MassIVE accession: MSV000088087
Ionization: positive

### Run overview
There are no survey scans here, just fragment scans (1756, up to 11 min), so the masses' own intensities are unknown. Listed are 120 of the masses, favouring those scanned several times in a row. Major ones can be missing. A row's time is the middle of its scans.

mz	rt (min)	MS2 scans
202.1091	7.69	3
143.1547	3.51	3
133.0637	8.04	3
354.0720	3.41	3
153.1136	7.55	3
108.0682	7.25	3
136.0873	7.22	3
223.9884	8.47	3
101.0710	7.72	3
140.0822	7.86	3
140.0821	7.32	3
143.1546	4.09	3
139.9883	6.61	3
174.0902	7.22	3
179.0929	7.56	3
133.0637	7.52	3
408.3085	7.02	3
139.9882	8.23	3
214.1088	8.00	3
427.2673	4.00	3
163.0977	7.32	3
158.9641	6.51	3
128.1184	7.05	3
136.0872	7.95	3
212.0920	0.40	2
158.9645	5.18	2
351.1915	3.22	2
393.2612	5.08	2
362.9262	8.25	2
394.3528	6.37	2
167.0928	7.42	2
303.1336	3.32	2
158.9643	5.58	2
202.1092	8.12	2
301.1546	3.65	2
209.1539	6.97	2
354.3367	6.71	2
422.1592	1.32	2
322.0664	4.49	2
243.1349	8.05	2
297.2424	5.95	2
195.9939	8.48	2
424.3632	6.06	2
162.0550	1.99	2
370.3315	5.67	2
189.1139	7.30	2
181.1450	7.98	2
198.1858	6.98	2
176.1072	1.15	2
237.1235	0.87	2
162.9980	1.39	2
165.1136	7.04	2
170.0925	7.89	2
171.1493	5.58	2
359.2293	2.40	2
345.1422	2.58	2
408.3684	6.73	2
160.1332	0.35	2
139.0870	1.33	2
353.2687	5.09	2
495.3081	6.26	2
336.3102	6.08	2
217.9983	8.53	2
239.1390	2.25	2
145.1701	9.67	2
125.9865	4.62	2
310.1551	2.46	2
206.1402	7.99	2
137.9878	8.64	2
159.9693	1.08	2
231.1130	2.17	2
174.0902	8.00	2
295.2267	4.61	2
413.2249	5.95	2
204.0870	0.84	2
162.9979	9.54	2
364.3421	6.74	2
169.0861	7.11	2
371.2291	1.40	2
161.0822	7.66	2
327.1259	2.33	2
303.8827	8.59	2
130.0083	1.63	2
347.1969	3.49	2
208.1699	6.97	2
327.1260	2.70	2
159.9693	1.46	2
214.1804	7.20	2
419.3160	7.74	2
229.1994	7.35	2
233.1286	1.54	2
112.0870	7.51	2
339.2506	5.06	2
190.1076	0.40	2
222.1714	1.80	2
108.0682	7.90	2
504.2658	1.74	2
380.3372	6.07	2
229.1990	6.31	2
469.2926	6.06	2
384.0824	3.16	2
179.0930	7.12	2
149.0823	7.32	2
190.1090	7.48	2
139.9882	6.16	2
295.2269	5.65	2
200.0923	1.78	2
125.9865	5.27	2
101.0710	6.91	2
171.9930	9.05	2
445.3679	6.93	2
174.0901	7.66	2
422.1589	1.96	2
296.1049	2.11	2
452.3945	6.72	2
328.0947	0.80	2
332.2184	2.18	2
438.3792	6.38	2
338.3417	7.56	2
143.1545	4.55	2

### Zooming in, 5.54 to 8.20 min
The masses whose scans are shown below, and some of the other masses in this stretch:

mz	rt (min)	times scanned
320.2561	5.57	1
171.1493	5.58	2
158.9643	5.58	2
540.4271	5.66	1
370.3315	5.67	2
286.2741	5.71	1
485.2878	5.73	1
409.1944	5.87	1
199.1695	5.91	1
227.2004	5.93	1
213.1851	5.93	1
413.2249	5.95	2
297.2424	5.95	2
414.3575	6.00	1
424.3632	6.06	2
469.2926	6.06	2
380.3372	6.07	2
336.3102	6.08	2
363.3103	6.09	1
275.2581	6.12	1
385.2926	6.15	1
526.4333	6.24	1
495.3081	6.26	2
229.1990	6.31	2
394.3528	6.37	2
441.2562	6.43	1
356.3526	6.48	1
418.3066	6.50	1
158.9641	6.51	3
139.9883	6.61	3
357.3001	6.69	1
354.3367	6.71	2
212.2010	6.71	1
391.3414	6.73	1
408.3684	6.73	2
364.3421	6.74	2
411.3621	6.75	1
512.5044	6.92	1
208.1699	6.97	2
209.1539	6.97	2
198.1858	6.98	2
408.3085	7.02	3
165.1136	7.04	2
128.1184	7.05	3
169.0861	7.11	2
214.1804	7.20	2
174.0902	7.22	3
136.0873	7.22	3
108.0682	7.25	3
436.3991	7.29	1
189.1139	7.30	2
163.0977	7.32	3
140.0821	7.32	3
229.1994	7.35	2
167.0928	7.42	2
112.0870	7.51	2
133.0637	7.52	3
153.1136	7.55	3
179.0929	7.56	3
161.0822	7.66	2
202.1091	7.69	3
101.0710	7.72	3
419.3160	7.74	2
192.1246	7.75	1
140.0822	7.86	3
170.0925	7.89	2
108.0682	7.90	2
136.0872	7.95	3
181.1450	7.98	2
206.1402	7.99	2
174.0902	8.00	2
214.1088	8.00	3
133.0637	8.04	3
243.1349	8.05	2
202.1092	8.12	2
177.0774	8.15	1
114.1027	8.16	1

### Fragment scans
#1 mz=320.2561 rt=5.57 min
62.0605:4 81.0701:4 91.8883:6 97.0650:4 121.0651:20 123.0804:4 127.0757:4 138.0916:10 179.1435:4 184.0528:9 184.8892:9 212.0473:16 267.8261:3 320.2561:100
Ion formula C18H35NNaO2+; adduct and structure open. This ion alone may not settle the call.
Peak formulas, by exact mass:
  320.2561 C18H35NNaO2+ precursor
  179.1435 C12H19O+
  138.0916 C8H12NO+
  127.0757 C7H11O2+
  123.0804 C8H11O+
  121.0651 C8H9O+
  97.0650 C6H9O+
  81.0701 C6H9+
  62.0605 C2H8NO+

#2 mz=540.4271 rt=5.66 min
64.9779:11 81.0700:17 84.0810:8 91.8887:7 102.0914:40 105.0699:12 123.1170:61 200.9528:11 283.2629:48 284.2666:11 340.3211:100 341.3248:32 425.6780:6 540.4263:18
C31H58NO6+; most likely C31H57NO6 as [M+H]+. No structure assigned.
Possible structures for C31H57NO6 [M+H]+ (probability):
  CCCCCCCCCCCCCCCC(=O)OCCN1C(C)(C)CC(OC(=O)CCC(=O)O)CC1(C)C (in silico), p=0.23
  other, p=0.77
Peak formulas, by exact mass:
  540.4263 C31H58NO6+ precursor
  340.3211 C21H42NO2+
  283.2629 C18H35O2+
  123.1170 C9H15+
  105.0699 C8H9+
  102.0914 C5H12NO+
  84.0810 C5H10N+
  81.0700 C6H9+

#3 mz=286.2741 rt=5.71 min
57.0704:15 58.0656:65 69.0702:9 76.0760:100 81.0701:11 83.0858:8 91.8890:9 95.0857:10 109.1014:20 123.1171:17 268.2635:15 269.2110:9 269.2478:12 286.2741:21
Level 3: related to the [M+H]+ ion of Lauric isopropanolamide, CCCCCCCCCCCC(=O)NCC(C)O, with +C2H4 (+28.0313 Da). Ion C17H36NO2+, neutral C17H35NO2. Treat the relationship as a lead only.
Peak formulas, by exact mass:
  286.2741 C17H36NO2+ precursor
  269.2478 C17H33O2+ (loss of NH3)
  268.2635 C17H34NO+ (loss of H2O)
  123.1171 C9H15+
  109.1014 C8H13+
  95.0857 C7H11+
  83.0858 C6H11+
  81.0701 C6H9+
  76.0760 C3H10NO+
  69.0702 C5H9+
  58.0656 C3H8N+
  57.0704 C4H9+

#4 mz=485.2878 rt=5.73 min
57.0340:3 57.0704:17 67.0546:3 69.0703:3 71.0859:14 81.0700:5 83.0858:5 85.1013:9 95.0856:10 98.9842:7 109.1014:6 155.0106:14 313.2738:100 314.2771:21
C22H45O9P, [M+H]+: LPG 16:0 or an isomer (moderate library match).
Peak formulas, by exact mass:
  313.2738 C19H37O3+
  155.0106 C3H8O5P+
  109.1014 C8H13+

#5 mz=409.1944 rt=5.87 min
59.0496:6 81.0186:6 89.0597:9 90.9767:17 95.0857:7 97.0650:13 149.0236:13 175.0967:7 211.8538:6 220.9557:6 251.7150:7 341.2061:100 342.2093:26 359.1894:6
Small ions: 97.0650 C6H9O+, 95.0857 C7H11+, 89.0597 C4H9O2+, 59.0496 C3H7O+.

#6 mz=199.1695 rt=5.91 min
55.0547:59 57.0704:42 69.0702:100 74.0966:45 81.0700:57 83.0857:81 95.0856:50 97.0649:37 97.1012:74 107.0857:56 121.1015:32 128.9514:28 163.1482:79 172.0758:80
Ion formula C12H23O2+; adduct and structure open.
Peak formulas, by exact mass:
  163.1482 C12H19+ (loss of 2 H2O)
  121.1015 C9H13+
  107.0857 C8H11+
  97.1012 C7H13+
  97.0649 C6H9O+
  95.0856 C7H11+
  83.0857 C6H11+
  81.0700 C6H9+
  69.0702 C5H9+
  57.0704 C4H9+
  55.0547 C4H7+

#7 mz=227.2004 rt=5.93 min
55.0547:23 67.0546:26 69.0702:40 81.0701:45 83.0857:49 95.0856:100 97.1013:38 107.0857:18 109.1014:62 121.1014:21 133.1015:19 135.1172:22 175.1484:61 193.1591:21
C14H27O2+; most likely C14H26O2 as [M+H]+. No structure assigned.
Peak formulas, by exact mass:
  193.1591 C13H21O+
  175.1484 C13H19+
  121.1014 C9H13+
  109.1014 C8H13+
  107.0857 C8H11+
  97.1013 C7H13+
  95.0856 C7H11+
  83.0857 C6H11+
  81.0701 C6H9+
  69.0702 C5H9+
  67.0546 C5H7+
  55.0547 C4H7+

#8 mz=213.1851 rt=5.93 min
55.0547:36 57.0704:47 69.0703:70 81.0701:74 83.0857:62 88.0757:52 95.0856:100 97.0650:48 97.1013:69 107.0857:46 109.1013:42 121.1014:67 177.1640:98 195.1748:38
Ion formula C13H25O2+; adduct and structure open.
Possible structures (probability):
  13-Hydroxytridecanoic acid, O=C(O)CCCCCCCCCCCCO as [M+H-H2O]+, p=0.04
  delta-Tridecalactone, CCCCCCCCC1CCCC(=O)O1 as [M+H]+, p=0.04
  8-hydroxytridecanoic acid, CCCCCC(O)CCCCCCC(=O)O as [M+H-H2O]+, p=0.03
  other, p=0.89
Peak formulas, by exact mass:
  195.1748 C13H23O+ (loss of H2O)
  177.1640 C13H21+ (loss of 2 H2O)
  109.1013 C8H13+
  107.0857 C8H11+
  97.1013 C7H13+
  97.0650 C6H9O+
  95.0856 C7H11+
  83.0857 C6H11+
  81.0701 C6H9+
  69.0703 C5H9+
  57.0704 C4H9+
  55.0547 C4H7+

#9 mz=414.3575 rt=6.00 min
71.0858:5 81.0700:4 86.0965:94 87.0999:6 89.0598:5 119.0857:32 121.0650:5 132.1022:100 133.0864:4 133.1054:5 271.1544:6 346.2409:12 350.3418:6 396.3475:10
Level 3: related to the [M+H]+ ion of 3-hydroxyhexadecanoyl leucine, CCCCCCCCCCCCCC(O)CC(=O)NC(CC(C)C)C(=O)O, with +C2H4 (+28.0313 Da). Likely C24H47NO4, observed as [M+H]+. The formula is firmer than the structure.
Peak formulas, by exact mass:
  396.3475 C24H46NO3+ (loss of H2O)
  350.3418 C23H44NO+ (loss of CH2O2 + H2O)
  132.1022 C6H14NO2+
  86.0965 C5H12N+
  81.0700 C6H9+
  71.0858 C5H11+

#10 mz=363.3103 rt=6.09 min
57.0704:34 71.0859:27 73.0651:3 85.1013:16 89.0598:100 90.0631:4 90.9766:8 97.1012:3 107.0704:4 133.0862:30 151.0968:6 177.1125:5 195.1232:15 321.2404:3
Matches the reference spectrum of 3,6,9,12-Tetraoxatetracosan-1-ol. Formula C20H42O5, ion [M+H]+, structure C(CCC)CCCCCCCCOCCOCCOCCOCCO. The spectrum does not place double bonds or branches.
Peak formulas, by exact mass:
  195.1232 C8H19O5+
  151.0968 C6H15O4+
  107.0704 C4H11O3+
  97.1012 C7H13+
  85.1013 C6H13+
  73.0651 C4H9O+
  71.0859 C5H11+
  57.0704 C4H9+

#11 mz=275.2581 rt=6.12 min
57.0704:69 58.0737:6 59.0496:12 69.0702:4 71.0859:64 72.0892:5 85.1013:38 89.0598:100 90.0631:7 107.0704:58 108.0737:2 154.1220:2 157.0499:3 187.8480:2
Likely 2-(2-dodecoxyethoxy)ethanol, CCCCCCCCCCCCOCCOCCO or a close isomer (C16H34O3, [M+H]+).
Peak formulas, by exact mass:
  107.0704 C4H11O3+
  85.1013 C6H13+
  71.0859 C5H11+
  69.0702 C5H9+
  59.0496 C3H7O+
  57.0704 C4H9+

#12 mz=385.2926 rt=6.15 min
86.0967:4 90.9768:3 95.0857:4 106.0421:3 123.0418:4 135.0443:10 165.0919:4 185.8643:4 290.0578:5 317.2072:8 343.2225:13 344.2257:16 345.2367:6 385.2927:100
Comes out with scan 10, and together they fit one molecule, C20H42O5, as [M+H]+ there and [M+Na]+ here. Without that clue: Small ions: 95.0857 C7H11+, 86.0967 C5H12N+.

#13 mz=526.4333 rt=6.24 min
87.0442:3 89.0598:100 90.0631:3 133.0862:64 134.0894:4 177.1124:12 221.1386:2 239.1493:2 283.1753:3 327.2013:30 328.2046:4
Tentatively CCCCCCCCCCCCCOCCOCCOCCOCCOCCOCCOCCO or a related isomer (C27H56O8, [M+NH4]+). Class: Organooxygen compounds.
Peak formulas, by exact mass:
  327.2013 C14H31O8+

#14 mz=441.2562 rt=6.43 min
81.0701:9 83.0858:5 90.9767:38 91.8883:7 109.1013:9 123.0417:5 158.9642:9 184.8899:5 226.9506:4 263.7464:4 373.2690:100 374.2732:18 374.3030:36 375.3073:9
Small ions: 109.1013 C8H13+, 83.0858 C6H11+, 81.0701 C6H9+.

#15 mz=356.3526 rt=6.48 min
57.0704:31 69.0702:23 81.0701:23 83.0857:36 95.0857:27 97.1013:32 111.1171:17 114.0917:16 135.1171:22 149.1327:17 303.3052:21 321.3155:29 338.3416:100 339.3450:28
Ion formula C22H46NO2+; adduct and structure open.
Peak formulas, by exact mass:
  338.3416 C22H44NO+ (loss of H2O)
  321.3155 C22H41O+ (loss of H2O + NH3)
  303.3052 C22H39+ (loss of 2 H2O + NH3)
  149.1327 C11H17+
  135.1171 C10H15+
  114.0917 C6H12NO+
  111.1171 C8H15+
  97.1013 C7H13+
  95.0857 C7H11+
  83.0857 C6H11+
  81.0701 C6H9+
  69.0702 C5H9+
  57.0704 C4H9+

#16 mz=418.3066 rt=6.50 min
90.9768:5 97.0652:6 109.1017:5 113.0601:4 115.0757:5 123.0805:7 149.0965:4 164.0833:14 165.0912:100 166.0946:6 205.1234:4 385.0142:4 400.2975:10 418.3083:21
Formula C24H39N3O3 ([M+H]+), rings plus double bonds: 7. No structure assigned.
Peak formulas, by exact mass:
  418.3083 C24H40N3O3+ precursor
  400.2975 C24H38N3O2+ (loss of H2O)
  205.1234 C13H17O2+
  165.0912 C10H13O2+
  164.0833 C10H12O2+•
  149.0965 C10H13O+
  123.0805 C8H11O+
  115.0757 C6H11O2+
  109.1017 C8H13+
  97.0652 C6H9O+

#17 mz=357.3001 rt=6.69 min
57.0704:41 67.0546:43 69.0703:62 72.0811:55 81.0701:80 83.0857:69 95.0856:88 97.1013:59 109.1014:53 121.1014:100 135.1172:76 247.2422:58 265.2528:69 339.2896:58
Lipid MG 18:1 (C21H40O4, [M+H]+); chains and positions are not fixed.
Peak formulas, by exact mass:
  339.2896 C21H39O3+ (loss of H2O)
  265.2528 C18H33O+ (loss of C3H8O3)
  247.2422 C18H31+
  135.1172 C10H15+
  121.1014 C9H13+
  109.1014 C8H13+
  97.1013 C7H13+
  95.0856 C7H11+
  83.0857 C6H11+
  81.0701 C6H9+
  69.0703 C5H9+
  67.0546 C5H7+
  57.0704 C4H9+

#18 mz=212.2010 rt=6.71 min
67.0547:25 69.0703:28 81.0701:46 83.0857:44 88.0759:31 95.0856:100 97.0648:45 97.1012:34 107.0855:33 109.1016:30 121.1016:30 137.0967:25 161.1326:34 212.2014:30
Ion formula C13H26NO+; adduct and structure open.
Peak formulas, by exact mass:
  212.2014 C13H26NO+ precursor
  109.1016 C8H13+
  107.0855 C8H11+
  97.1012 C7H13+
  97.0648 C6H9O+
  95.0856 C7H11+
  88.0759 C4H10NO+
  83.0857 C6H11+
  81.0701 C6H9+
  69.0703 C5H9+
  67.0547 C5H7+

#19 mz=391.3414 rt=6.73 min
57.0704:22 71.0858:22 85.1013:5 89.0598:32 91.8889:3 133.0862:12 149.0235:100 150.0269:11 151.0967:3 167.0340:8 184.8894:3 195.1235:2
Ion formula probably C22H47O5+.

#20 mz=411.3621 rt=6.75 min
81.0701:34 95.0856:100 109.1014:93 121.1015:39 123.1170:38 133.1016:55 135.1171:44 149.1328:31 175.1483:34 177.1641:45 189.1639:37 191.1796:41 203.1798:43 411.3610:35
Ion formula C29H47O+; adduct and structure open.
Peak formulas, by exact mass:
  411.3610 C29H47O+ precursor
  203.1798 C15H23+
  191.1796 C14H23+
  189.1639 C14H21+
  177.1641 C13H21+
  175.1483 C13H19+
  149.1328 C11H17+
  135.1171 C10H15+
  133.1016 C10H13+
  123.1170 C9H15+
  121.1015 C9H13+
  109.1014 C8H13+
  95.0856 C7H11+
  81.0701 C6H9+

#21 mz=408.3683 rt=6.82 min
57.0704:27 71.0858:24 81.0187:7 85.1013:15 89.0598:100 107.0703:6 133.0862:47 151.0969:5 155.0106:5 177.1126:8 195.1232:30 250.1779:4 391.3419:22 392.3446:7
Tentatively 2-[2-[2-(2-tetradecoxyethoxy)ethoxy]ethoxy]ethanol, CCCCCCCCCCCCCCOCCOCCOCCOCCO or a related isomer (C22H46O5, [M+NH4]+).
Peak formulas, by exact mass:
  391.3419 C22H47O5+ (loss of NH3)
  195.1232 C8H19O5+
  151.0969 C6H15O4+
  107.0703 C4H11O3+
  85.1013 C6H13+
  71.0858 C5H11+
  57.0704 C4H9+

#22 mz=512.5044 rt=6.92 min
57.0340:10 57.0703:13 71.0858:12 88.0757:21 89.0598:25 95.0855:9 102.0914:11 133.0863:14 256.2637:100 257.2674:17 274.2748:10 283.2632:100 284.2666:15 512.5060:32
Ion formula C32H66NO3+; adduct and structure open.
Peak formulas, by exact mass:
  512.5060 C32H66NO3+ precursor
  283.2632 C18H35O2+
  274.2748 C16H36NO2+
  256.2637 C16H34NO+
  102.0914 C5H12NO+
  95.0855 C7H11+
  88.0757 C4H10NO+
  71.0858 C5H11+
  57.0703 C4H9+
  57.0340 C3H5O+

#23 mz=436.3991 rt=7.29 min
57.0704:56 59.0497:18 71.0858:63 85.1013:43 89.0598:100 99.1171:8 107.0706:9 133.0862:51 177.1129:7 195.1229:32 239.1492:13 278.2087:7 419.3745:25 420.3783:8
C24H54NO5+; most likely C24H50O5 as [M+NH4]+. No structure assigned.
Possible structures for C24H50O5 [M+NH4]+ (probability):
  2-[2-[2-(2-hexadecoxyethoxy)ethoxy]ethoxy]ethanol, CCCCCCCCCCCCCCCCOCCOCCOCCOCCO, p=0.43
  other, p=0.57
Peak formulas, by exact mass:
  419.3745 C24H51O5+ (loss of NH3)
  195.1229 C8H19O5+
  107.0706 C4H11O3+
  99.1171 C7H15+
  85.1013 C6H13+
  71.0858 C5H11+
  59.0497 C3H7O+
  57.0704 C4H9+

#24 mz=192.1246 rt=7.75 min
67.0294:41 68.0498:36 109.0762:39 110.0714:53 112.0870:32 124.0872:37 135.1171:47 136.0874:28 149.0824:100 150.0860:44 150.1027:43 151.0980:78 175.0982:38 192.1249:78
Ion formula probably C9H14N5+.
Peak formulas, by exact mass:
  192.1249 C9H14N5+ precursor
  175.0982 C9H11N4+ (loss of NH3)
  151.0980 C7H11N4+ (loss of C2H3N)
  150.1027 C8H12N3+ (loss of CH2N2)
  149.0824 C7H9N4+ (loss of C2H5N)
  136.0874 C7H10N3+ (loss of C2H4N2)
  124.0872 C6H10N3+ (loss of C3H4N2)
  112.0870 C5H10N3+ (loss of C4H4N2)
  110.0714 C5H8N3+ (loss of C4H6N2)
  109.0762 C6H9N2+ (loss of C3H5N3)
  68.0498 C4H6N+
  67.0294 C3H3N2+

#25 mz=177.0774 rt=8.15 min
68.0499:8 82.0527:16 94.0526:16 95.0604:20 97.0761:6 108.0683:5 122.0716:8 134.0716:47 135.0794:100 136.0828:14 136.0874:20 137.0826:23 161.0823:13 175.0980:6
Ion formula probably C8H9N4O+.
Peak formulas, by exact mass:
  135.0794 C7H9N3+•
  134.0716 C7H8N3+ (loss of HNCO)
  122.0716 C6H8N3+ (loss of C2HNO)
  95.0604 C5H7N2+ (loss of C3H2N2O)
  94.0526 C5H6N2+•
  68.0499 C4H6N+

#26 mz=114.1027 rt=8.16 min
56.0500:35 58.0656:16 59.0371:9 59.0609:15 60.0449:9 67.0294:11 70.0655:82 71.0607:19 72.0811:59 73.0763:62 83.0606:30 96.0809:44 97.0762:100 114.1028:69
Ion formula C5H12N3+; adduct and structure open.
Peak formulas, by exact mass:
  114.1028 C5H12N3+ precursor
  97.0762 C5H9N2+ (loss of NH3)
  83.0606 C4H7N2+ (loss of CH5N)
  73.0763 C3H9N2+ (loss of C2H3N)
  72.0811 C4H10N+ (loss of CH2N2)
  71.0607 C3H7N2+ (loss of C2H5N)
  70.0655 C4H8N+ (loss of CH4N2)
  59.0609 C2H7N2+ (loss of C3H5N)
  58.0656 C3H8N+ (loss of C2H4N2)
  56.0500 C3H6N+ (loss of C2H6N2)

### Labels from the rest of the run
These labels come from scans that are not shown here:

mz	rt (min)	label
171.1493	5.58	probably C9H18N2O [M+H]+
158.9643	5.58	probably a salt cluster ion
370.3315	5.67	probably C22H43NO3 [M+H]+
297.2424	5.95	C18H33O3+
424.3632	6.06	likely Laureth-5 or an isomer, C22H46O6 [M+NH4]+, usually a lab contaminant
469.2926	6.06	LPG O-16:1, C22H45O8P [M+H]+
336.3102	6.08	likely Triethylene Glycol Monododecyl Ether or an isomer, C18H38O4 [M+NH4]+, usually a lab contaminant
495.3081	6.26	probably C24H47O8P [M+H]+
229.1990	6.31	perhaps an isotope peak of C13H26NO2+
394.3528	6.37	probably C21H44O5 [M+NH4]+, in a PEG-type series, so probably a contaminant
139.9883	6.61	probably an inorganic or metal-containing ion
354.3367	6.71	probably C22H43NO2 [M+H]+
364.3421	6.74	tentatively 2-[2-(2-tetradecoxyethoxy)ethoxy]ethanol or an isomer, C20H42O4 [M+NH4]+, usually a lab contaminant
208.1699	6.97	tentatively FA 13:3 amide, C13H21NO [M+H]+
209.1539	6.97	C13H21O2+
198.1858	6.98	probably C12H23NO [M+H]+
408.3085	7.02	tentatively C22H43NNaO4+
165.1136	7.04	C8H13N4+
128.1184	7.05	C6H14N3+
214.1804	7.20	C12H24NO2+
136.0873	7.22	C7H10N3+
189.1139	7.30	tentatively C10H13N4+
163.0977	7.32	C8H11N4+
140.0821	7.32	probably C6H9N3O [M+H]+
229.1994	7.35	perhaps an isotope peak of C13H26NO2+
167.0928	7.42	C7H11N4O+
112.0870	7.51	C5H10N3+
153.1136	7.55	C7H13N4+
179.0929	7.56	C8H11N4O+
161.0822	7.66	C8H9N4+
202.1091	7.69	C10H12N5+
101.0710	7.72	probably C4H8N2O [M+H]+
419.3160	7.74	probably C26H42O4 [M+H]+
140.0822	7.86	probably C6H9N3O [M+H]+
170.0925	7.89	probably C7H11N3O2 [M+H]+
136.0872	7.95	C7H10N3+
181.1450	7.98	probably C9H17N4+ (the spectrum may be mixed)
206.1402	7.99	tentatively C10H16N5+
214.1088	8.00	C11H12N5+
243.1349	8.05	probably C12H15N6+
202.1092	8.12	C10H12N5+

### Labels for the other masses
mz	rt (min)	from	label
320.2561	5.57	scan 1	probably C18H35NNaO2+
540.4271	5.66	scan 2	probably C31H57NO6 [M+H]+
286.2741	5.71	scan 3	probably C17H35NO2 [M+H]+
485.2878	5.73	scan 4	tentatively LPG 16:0 or an isomer, C22H45O9P [M+H]+
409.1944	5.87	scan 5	unknown
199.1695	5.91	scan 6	C12H23O2+
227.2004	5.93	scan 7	probably C14H26O2 [M+H]+
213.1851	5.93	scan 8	C13H25O2+
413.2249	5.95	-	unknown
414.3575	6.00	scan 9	probably C24H47NO4 [M+H]+
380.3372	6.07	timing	probably [M+NH4]+ of the molecule that gives 363.3103 (putatively 3,6,9,12-Tetraoxatetracosan-1-ol or an isomer), usually a lab contaminant
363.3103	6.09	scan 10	putatively 3,6,9,12-Tetraoxatetracosan-1-ol or an isomer, C20H42O5 [M+H]+, usually a lab contaminant
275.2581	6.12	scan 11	likely 2-(2-dodecoxyethoxy)ethanol or an isomer, C16H34O3 [M+H]+, usually a lab contaminant
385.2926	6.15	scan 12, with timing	probably [M+Na]+ of the molecule that gives 363.3103 (putatively 3,6,9,12-Tetraoxatetracosan-1-ol or an isomer), usually a lab contaminant
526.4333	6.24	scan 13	tentatively CCCCCCCCCCCCCOCCOCCOCCOCCOCCOCCOCCO or an isomer, C27H56O8 [M+NH4]+, usually a lab contaminant
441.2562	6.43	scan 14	unknown
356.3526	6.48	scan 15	C22H46NO2+
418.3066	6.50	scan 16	probably C24H39N3O3 [M+H]+
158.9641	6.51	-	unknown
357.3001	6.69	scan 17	MG 18:1, C21H40O4 [M+H]+
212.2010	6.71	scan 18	C13H26NO+
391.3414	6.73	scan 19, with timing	probably [M+H]+ of the molecule that gives 408.3684 (C22H46O5), usually a lab contaminant
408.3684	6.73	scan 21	tentatively 2-[2-[2-(2-tetradecoxyethoxy)ethoxy]ethoxy]ethanol or an isomer, C22H46O5 [M+NH4]+, usually a lab contaminant
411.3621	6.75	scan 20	C29H47O+
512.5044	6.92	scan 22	C32H66NO3+
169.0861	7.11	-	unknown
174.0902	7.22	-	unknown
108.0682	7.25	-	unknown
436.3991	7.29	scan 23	probably C24H50O5 [M+NH4]+
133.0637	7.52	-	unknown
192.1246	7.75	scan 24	tentatively C9H14N5+
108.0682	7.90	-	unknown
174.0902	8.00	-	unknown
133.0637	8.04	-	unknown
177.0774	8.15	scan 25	tentatively C8H9N4O+
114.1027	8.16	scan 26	C5H12N3+

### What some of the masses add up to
- At 6.09 min, 3 masses probably come from one molecule, putatively 3,6,9,12-Tetraoxatetracosan-1-ol or an isomer (C20H42O5), usually a lab contaminant: 363.3103 [M+H]+, 385.2926 [M+Na]+ and 380.3372 [M+NH4]+.
- At 6.73 min, 2 masses probably come from one molecule, tentatively 2-[2-[2-(2-tetradecoxyethoxy)ethoxy]ethoxy]ethanol or an isomer (C22H46O5), usually a lab contaminant: 408.3684 [M+NH4]+ and 391.3414 [M+H]+.